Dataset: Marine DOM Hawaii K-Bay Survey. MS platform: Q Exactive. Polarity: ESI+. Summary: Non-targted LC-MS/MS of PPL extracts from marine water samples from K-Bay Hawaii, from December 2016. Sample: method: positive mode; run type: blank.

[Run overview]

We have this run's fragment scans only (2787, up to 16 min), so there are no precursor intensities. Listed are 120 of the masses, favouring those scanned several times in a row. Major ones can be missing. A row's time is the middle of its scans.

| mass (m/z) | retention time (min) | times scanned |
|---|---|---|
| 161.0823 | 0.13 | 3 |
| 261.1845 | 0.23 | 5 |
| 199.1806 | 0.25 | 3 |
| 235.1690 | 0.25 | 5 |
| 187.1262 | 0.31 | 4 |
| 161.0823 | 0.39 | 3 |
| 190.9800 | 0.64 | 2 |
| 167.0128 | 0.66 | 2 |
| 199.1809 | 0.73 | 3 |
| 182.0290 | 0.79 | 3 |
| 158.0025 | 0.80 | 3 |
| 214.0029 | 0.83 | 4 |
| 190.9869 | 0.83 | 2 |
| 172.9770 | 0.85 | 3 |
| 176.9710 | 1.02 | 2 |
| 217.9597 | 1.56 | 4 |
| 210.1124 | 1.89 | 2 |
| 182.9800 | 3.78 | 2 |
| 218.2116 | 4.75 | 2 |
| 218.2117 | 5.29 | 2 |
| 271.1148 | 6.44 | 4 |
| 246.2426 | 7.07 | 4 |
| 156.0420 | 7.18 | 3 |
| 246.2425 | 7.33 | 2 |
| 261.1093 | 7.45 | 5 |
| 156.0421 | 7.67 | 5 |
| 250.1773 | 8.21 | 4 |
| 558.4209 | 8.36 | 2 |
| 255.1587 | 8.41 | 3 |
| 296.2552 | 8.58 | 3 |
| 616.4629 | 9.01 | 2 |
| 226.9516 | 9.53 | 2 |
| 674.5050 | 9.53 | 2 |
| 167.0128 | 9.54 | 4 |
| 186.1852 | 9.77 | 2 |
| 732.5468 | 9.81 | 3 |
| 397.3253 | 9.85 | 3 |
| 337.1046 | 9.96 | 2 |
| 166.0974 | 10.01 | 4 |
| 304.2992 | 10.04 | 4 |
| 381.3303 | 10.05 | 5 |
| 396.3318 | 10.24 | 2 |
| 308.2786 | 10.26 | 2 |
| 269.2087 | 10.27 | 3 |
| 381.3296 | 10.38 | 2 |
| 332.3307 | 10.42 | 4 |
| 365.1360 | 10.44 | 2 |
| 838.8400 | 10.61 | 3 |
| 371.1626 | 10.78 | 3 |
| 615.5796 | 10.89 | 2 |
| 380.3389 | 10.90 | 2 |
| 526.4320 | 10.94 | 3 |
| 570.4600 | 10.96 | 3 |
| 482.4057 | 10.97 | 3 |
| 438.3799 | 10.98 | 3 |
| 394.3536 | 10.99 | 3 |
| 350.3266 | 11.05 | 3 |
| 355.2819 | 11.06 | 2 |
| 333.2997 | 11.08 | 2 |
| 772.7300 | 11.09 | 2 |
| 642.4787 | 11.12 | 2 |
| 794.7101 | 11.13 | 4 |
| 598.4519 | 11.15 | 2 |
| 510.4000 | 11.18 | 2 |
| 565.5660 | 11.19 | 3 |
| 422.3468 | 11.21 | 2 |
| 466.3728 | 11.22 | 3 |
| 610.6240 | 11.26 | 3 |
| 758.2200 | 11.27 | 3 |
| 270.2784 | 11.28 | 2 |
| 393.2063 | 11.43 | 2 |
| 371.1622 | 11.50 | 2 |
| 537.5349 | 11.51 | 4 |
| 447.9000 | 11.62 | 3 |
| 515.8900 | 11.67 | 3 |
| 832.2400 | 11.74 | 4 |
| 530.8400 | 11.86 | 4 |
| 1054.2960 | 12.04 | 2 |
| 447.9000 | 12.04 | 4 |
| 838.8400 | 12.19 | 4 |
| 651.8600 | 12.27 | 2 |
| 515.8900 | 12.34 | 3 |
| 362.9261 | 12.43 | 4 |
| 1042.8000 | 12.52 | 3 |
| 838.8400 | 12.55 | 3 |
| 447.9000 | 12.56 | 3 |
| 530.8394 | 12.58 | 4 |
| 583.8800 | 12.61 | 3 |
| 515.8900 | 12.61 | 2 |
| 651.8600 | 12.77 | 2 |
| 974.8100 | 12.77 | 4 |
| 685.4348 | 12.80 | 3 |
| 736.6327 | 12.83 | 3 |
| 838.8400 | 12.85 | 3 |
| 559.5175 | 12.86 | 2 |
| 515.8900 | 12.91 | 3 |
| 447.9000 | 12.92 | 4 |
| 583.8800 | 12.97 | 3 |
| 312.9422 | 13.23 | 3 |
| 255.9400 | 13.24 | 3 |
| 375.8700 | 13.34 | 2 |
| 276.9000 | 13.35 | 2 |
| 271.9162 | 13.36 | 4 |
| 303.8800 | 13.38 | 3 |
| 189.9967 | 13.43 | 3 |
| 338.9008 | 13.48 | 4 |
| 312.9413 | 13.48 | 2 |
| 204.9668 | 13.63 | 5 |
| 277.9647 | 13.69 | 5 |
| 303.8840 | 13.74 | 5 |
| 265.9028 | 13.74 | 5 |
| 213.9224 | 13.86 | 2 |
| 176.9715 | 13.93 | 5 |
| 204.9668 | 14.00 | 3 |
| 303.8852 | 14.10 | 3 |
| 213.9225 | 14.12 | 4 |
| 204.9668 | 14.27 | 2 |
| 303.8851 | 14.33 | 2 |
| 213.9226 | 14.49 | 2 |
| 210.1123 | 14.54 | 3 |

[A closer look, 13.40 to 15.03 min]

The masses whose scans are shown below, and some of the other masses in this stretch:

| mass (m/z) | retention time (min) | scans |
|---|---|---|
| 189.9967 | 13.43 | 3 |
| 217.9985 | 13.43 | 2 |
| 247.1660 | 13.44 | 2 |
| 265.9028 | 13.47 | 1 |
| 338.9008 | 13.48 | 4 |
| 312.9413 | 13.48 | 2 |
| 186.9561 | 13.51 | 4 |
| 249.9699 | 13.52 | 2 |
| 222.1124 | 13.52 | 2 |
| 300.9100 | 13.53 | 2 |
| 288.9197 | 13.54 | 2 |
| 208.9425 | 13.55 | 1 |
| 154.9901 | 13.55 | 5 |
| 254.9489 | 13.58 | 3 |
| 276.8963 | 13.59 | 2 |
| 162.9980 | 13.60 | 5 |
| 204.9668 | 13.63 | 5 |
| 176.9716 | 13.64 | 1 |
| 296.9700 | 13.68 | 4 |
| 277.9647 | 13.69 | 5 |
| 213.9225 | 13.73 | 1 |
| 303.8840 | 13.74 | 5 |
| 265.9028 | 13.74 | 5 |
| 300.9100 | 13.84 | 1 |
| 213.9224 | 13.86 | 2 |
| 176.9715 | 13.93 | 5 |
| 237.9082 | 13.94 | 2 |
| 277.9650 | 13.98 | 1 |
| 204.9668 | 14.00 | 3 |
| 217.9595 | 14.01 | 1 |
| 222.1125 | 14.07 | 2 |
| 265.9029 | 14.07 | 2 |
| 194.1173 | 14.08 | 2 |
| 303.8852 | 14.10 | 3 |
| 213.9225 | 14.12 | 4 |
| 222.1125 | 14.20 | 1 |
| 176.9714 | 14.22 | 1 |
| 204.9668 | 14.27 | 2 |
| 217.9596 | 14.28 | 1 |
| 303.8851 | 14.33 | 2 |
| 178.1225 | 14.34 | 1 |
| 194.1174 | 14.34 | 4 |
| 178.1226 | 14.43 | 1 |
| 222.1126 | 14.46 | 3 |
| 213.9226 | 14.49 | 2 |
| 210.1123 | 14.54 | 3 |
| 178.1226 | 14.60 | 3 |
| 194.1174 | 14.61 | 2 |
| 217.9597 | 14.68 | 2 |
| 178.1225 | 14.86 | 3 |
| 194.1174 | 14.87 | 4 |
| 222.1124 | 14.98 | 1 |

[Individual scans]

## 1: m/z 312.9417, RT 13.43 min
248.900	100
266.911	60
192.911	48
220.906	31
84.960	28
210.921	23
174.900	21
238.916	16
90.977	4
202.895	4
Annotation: Likely inorganic or metal-containing ion.

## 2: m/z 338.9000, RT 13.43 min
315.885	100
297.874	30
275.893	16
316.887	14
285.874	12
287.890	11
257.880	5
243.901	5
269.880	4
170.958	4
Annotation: Likely inorganic or metal-containing ion.

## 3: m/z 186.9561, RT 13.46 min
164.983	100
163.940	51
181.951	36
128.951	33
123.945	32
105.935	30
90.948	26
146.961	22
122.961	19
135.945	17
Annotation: Likely inorganic or metal-containing ion.

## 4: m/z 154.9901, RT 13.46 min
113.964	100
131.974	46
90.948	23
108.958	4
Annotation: Likely inorganic or metal-containing ion.

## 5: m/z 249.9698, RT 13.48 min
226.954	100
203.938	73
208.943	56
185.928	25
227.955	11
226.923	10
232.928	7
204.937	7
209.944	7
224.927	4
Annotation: Likely inorganic or metal-containing ion.

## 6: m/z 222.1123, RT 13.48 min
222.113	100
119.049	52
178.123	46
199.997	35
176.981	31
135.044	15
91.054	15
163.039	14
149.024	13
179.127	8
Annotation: Ion formula probably C12H16NO3+.
Peak assignments:
  m/z 91.054 C7H7+
  m/z 119.049 C8H7O+
  m/z 135.044 C8H7O2+ loss of C4H9NO
  m/z 149.024 C8H5O3+ loss of C4H11N
  m/z 163.039 C9H7O3+ loss of C3H9N
  m/z 178.123 C11H16NO+ loss of CO2
  m/z 222.113 C12H16NO3+ (precursor)

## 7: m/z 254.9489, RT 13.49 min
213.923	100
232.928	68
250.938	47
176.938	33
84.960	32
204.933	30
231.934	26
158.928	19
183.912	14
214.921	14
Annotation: Likely inorganic or metal-containing ion.

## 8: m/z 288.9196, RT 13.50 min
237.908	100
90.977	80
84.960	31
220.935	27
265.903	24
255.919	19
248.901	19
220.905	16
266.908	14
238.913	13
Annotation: Likely inorganic or metal-containing ion.

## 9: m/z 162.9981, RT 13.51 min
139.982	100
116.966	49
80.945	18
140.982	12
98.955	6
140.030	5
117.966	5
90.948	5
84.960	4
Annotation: Likely inorganic or metal-containing ion.

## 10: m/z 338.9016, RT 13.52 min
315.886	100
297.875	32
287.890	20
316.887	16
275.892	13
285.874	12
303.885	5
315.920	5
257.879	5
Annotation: Likely inorganic or metal-containing ion.

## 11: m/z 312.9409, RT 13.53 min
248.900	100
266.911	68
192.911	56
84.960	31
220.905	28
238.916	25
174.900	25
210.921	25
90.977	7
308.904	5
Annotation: Likely inorganic or metal-containing ion.

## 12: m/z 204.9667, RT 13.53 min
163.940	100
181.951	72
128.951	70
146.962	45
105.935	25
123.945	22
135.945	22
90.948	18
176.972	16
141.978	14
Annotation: Likely inorganic or metal-containing ion.

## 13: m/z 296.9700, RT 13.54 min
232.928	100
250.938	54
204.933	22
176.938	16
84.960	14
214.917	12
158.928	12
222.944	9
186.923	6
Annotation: Likely inorganic or metal-containing ion.

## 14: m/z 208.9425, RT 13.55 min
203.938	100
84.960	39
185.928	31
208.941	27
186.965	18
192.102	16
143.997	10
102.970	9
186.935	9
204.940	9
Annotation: Likely inorganic or metal-containing ion.

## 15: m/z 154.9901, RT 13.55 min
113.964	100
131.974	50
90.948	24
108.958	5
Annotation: Likely inorganic or metal-containing ion.

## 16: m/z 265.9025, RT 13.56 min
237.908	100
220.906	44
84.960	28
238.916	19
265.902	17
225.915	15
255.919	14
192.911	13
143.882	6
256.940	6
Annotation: Likely inorganic or metal-containing ion.

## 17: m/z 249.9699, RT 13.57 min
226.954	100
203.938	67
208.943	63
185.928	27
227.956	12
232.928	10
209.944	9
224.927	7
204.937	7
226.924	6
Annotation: Likely inorganic or metal-containing ion.

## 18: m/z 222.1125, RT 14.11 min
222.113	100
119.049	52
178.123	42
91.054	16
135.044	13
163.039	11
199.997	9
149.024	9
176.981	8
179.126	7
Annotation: Composition C12H16NO3+; not identified further.
Possible structures for C12H16NO3 [M]+ (probability):
  0.09 C[N+](C)(C)CC(=O)c1ccc(C(=O)O)cc1 (in silico)
  0.07 C[N+](C)(C)C(C(=O)O)C(=O)c1ccccc1 (in silico)
  0.84 none of these
Peak assignments:
  m/z 91.054 C7H7+
  m/z 119.049 C8H7O+
  m/z 135.044 C8H7O2+ loss of C4H9NO
  m/z 149.024 C8H5O3+ loss of C4H11N
  m/z 163.039 C9H7O3+ loss of C3H9N
  m/z 178.123 C11H16NO+ loss of CO2
  m/z 222.113 C12H16NO3+ (precursor)

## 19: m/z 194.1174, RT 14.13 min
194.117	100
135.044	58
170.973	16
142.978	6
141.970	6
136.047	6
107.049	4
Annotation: Composition C11H16NO2+; not identified further.
Peak assignments:
  m/z 107.049 C7H7O+ loss of C4H9NO
  m/z 135.044 C8H7O2+ loss of C3H9N
  m/z 194.117 C11H16NO2+ (precursor)

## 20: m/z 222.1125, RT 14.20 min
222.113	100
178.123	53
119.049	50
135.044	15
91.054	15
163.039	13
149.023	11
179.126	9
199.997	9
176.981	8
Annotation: Composition C12H16NO3+; not identified further.
Possible structures for C12H16NO3 [M]+ (probability):
  0.09 C[N+](C)(C)CC(=O)c1ccc(C(=O)O)cc1 (in silico)
  0.07 C[N+](C)(C)C(C(=O)O)C(=O)c1ccccc1 (in silico)
  0.84 none of these
Peak assignments:
  m/z 91.054 C7H7+
  m/z 119.049 C8H7O+
  m/z 135.044 C8H7O2+ loss of C4H9NO
  m/z 149.023 C8H5O3+ loss of C4H11N
  m/z 163.039 C9H7O3+ loss of C3H9N
  m/z 178.123 C11H16NO+ loss of CO2
  m/z 222.113 C12H16NO3+ (precursor)

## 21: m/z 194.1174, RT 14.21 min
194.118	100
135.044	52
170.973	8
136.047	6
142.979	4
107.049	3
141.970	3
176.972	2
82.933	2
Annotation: Composition C11H16NO2+; not identified further.
Peak assignments:
  m/z 107.049 C7H7O+ loss of C4H9NO
  m/z 135.044 C8H7O2+ loss of C3H9N
  m/z 194.118 C11H16NO2+ (precursor)

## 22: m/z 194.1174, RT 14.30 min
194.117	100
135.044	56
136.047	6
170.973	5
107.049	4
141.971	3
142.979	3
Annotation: Composition C11H16NO2+; not identified further.
Peak assignments:
  m/z 107.049 C7H7O+ loss of C4H9NO
  m/z 135.044 C8H7O2+ loss of C3H9N
  m/z 194.117 C11H16NO2+ (precursor)

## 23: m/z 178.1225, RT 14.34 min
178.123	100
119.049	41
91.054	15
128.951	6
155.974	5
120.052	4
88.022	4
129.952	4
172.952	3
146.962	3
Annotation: Composition C11H16NO+; not identified further.
Peak assignments:
  m/z 91.054 C7H7+ loss of C4H9NO
  m/z 119.049 C8H7O+ loss of C3H9N
  m/z 178.123 C11H16NO+ (precursor)

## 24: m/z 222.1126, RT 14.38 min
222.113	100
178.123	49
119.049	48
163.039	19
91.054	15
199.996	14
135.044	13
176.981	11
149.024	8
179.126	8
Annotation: Composition C12H16NO3+; not identified further.
Possible structures for C12H16NO3 [M]+ (probability):
  0.09 C[N+](C)(C)CC(=O)c1ccc(C(=O)O)cc1 (in silico)
  0.07 C[N+](C)(C)C(C(=O)O)C(=O)c1ccccc1 (in silico)
  0.84 none of these
Peak assignments:
  m/z 91.054 C7H7+
  m/z 119.049 C8H7O+
  m/z 135.044 C8H7O2+ loss of C4H9NO
  m/z 149.024 C8H5O3+ loss of C4H11N
  m/z 163.039 C9H7O3+ loss of C3H9N
  m/z 178.123 C11H16NO+ loss of CO2
  m/z 222.113 C12H16NO3+ (precursor)

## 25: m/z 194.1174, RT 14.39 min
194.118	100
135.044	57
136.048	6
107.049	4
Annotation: Composition C11H16NO2+; not identified further.
Peak assignments:
  m/z 107.049 C7H7O+ loss of C4H9NO
  m/z 135.044 C8H7O2+ loss of C3H9N
  m/z 194.118 C11H16NO2+ (precursor)

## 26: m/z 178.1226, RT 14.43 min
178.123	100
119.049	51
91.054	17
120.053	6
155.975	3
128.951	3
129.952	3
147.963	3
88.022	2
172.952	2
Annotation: Composition C11H16NO+; not identified further.
Possible structures for C11H16NO [M]+ (probability):
  0.15 trimethyl(phenacyl)azanium, C[N+](C)(C)CC(=O)c1ccccc1
  0.85 none of these
Peak assignments:
  m/z 91.054 C7H7+ loss of C4H9NO
  m/z 119.049 C8H7O+ loss of C3H9N
  m/z 178.123 C11H16NO+ (precursor)

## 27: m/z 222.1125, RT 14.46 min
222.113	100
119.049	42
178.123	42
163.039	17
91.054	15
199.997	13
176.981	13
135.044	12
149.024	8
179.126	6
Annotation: Composition C12H16NO3+; not identified further.
Possible structures for C12H16NO3 [M]+ (probability):
  0.09 C[N+](C)(C)CC(=O)c1ccc(C(=O)O)cc1 (in silico)
  0.07 C[N+](C)(C)C(C(=O)O)C(=O)c1ccccc1 (in silico)
  0.84 none of these
Peak assignments:
  m/z 91.054 C7H7+
  m/z 119.049 C8H7O+
  m/z 135.044 C8H7O2+ loss of C4H9NO
  m/z 149.024 C8H5O3+ loss of C4H11N
  m/z 163.039 C9H7O3+ loss of C3H9N
  m/z 178.123 C11H16NO+ loss of CO2
  m/z 222.113 C12H16NO3+ (precursor)

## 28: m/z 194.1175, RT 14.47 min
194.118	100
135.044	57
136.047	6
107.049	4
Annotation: Composition C11H16NO2+; not identified further.
Peak assignments:
  m/z 107.049 C7H7O+ loss of C4H9NO
  m/z 135.044 C8H7O2+ loss of C3H9N
  m/z 194.118 C11H16NO2+ (precursor)

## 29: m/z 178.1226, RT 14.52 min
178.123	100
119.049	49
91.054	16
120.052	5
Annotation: Composition C11H16NO+; not identified further.
Peak assignments:
  m/z 91.054 C7H7+ loss of C4H9NO
  m/z 119.049 C8H7O+ loss of C3H9N
  m/z 178.123 C11H16NO+ (precursor)

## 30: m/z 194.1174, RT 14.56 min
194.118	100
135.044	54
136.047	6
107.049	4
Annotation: Composition C11H16NO2+; not identified further.
Peak assignments:
  m/z 107.049 C7H7O+ loss of C4H9NO
  m/z 135.044 C8H7O2+ loss of C3H9N
  m/z 194.118 C11H16NO2+ (precursor)

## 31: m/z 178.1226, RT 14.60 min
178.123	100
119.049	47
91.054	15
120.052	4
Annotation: Composition C11H16NO+; not identified further.
Peak assignments:
  m/z 91.054 C7H7+ loss of C4H9NO
  m/z 119.049 C8H7O+ loss of C3H9N
  m/z 178.123 C11H16NO+ (precursor)

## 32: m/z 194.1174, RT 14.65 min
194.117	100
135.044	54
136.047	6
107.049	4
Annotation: Composition C11H16NO2+; not identified further.
Peak assignments:
  m/z 107.049 C7H7O+ loss of C4H9NO
  m/z 135.044 C8H7O2+ loss of C3H9N
  m/z 194.117 C11H16NO2+ (precursor)

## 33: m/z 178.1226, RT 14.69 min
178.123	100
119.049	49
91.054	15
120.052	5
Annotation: Composition C11H16NO+; not identified further.
Peak assignments:
  m/z 91.054 C7H7+ loss of C4H9NO
  m/z 119.049 C8H7O+ loss of C3H9N
  m/z 178.123 C11H16NO+ (precursor)

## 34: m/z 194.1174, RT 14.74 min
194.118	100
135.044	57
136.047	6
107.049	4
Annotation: Composition C11H16NO2+; not identified further.
Peak assignments:
  m/z 107.049 C7H7O+ loss of C4H9NO
  m/z 135.044 C8H7O2+ loss of C3H9N
  m/z 194.118 C11H16NO2+ (precursor)

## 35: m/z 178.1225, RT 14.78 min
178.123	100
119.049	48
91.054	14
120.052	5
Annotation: Composition C11H16NO+; not identified further.
Peak assignments:
  m/z 91.054 C7H7+ loss of C4H9NO
  m/z 119.049 C8H7O+ loss of C3H9N
  m/z 178.123 C11H16NO+ (precursor)

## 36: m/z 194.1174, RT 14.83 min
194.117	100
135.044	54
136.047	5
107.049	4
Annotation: Composition C11H16NO2+; not identified further.
Peak assignments:
  m/z 107.049 C7H7O+ loss of C4H9NO
  m/z 135.044 C8H7O2+ loss of C3H9N
  m/z 194.117 C11H16NO2+ (precursor)

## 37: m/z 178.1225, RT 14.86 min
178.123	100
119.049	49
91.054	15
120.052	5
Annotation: Composition C11H16NO+; not identified further.
Peak assignments:
  m/z 91.054 C7H7+ loss of C4H9NO
  m/z 119.049 C8H7O+ loss of C3H9N
  m/z 178.123 C11H16NO+ (precursor)

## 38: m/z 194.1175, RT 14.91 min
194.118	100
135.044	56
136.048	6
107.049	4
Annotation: Composition C11H16NO2+; not identified further.
Peak assignments:
  m/z 107.049 C7H7O+ loss of C4H9NO
  m/z 135.044 C8H7O2+ loss of C3H9N
  m/z 194.118 C11H16NO2+ (precursor)

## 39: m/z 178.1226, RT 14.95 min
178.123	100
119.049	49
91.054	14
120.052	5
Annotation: Composition C11H16NO+; not identified further.
Peak assignments:
  m/z 91.054 C7H7+ loss of C4H9NO
  m/z 119.049 C8H7O+ loss of C3H9N
  m/z 178.123 C11H16NO+ (precursor)

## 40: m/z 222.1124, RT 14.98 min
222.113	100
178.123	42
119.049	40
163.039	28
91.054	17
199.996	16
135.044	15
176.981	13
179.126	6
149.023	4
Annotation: Composition C12H16NO3+; not identified further.
Possible structures for C12H16NO3 [M]+ (probability):
  0.09 C[N+](C)(C)CC(=O)c1ccc(C(=O)O)cc1 (in silico)
  0.07 C[N+](C)(C)C(C(=O)O)C(=O)c1ccccc1 (in silico)
  0.84 none of these
Peak assignments:
  m/z 91.054 C7H7+
  m/z 119.049 C8H7O+
  m/z 135.044 C8H7O2+ loss of C4H9NO
  m/z 149.023 C8H5O3+ loss of C4H11N
  m/z 163.039 C9H7O3+ loss of C3H9N
  m/z 178.123 C11H16NO+ loss of CO2
  m/z 222.113 C12H16NO3+ (precursor)

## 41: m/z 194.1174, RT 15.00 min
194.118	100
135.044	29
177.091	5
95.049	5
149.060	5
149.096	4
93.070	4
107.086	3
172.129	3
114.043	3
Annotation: Composition C11H16NO2+; not identified further.
Peak assignments:
  m/z 93.070 C7H9+
  m/z 95.049 C6H7O+ loss of C5H9NO
  m/z 107.086 C8H11+ loss of C3H5NO2
  m/z 135.044 C8H7O2+ loss of C3H9N
  m/z 149.060 C9H9O2+ loss of C2H7N
  m/z 149.096 C10H13O+ loss of CH3NO
  m/z 177.091 C11H13O2+ loss of NH3
  m/z 194.118 C11H16NO2+ (precursor)

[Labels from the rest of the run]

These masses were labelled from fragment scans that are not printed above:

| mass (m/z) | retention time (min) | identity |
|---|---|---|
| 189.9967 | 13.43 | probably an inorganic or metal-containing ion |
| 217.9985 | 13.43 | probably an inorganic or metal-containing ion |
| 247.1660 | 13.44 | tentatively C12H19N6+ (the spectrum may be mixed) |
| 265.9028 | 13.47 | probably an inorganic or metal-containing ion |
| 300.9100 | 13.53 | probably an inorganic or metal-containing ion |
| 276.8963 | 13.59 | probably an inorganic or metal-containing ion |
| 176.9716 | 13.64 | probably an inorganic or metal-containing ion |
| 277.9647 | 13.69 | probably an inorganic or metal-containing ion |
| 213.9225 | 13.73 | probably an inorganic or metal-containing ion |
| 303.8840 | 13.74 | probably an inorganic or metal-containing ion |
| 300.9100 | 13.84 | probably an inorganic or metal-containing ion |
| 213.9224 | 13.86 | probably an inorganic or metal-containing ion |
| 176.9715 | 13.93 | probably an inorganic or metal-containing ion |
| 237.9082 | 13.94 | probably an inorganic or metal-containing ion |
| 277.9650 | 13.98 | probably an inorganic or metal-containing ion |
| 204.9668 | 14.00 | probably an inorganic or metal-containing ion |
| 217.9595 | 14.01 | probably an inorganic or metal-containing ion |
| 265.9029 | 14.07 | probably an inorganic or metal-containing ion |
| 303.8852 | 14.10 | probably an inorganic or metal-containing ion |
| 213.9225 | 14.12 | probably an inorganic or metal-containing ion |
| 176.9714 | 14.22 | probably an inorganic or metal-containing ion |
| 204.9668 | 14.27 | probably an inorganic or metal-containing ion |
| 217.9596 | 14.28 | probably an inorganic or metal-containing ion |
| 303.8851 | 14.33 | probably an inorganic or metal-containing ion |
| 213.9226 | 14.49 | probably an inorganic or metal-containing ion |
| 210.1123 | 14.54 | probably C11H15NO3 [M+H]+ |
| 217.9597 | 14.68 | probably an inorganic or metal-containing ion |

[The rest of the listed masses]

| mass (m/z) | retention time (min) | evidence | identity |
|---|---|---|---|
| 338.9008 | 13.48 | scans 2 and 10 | probably an inorganic or metal-containing ion |
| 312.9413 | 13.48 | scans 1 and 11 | probably an inorganic or metal-containing ion |
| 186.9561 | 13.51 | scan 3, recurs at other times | probably an inorganic or metal-containing ion (perhaps background, or a peak's tail) |
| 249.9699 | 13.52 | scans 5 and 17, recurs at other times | probably an inorganic or metal-containing ion (perhaps background, or a peak's tail) |
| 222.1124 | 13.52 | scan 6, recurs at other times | tentatively C12H16NO3+ (perhaps background, or a peak's tail) |
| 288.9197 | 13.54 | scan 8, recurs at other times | probably an inorganic or metal-containing ion (perhaps background, or a peak's tail) |
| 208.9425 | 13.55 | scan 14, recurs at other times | probably an inorganic or metal-containing ion (perhaps background, or a peak's tail) |
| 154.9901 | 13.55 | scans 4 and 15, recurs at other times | probably an inorganic or metal-containing ion (perhaps background, or a peak's tail) |
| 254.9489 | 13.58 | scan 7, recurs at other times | probably an inorganic or metal-containing ion (perhaps background, or a peak's tail) |
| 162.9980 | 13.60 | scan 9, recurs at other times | probably an inorganic or metal-containing ion (perhaps background, or a peak's tail) |
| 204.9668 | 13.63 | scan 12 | probably an inorganic or metal-containing ion |
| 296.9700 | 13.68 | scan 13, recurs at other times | probably an inorganic or metal-containing ion (perhaps background, or a peak's tail) |
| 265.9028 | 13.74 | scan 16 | probably an inorganic or metal-containing ion |
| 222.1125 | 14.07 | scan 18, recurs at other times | C12H16NO3+ (perhaps background, or a peak's tail) |
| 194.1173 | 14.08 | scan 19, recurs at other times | C11H16NO2+ (perhaps background, or a peak's tail) |
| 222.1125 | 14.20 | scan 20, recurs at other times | C12H16NO3+ (perhaps background, or a peak's tail) |
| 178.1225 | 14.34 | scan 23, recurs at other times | C11H16NO+ (perhaps background, or a peak's tail) |
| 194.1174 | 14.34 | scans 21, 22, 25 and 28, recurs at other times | C11H16NO2+ (perhaps background, or a peak's tail) |
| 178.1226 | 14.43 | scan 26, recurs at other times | C11H16NO+ (perhaps background, or a peak's tail) |
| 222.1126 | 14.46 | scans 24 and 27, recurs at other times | C12H16NO3+ (perhaps background, or a peak's tail) |
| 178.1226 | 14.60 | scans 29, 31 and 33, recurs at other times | C11H16NO+ (perhaps background, or a peak's tail) |
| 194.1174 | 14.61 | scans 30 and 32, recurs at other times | C11H16NO2+ (perhaps background, or a peak's tail) |
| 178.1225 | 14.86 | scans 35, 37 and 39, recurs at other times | C11H16NO+ (perhaps background, or a peak's tail) |
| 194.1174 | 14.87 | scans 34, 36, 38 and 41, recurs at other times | C11H16NO2+ (perhaps background, or a peak's tail) |
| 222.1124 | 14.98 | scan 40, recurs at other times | C12H16NO3+ (perhaps background, or a peak's tail) |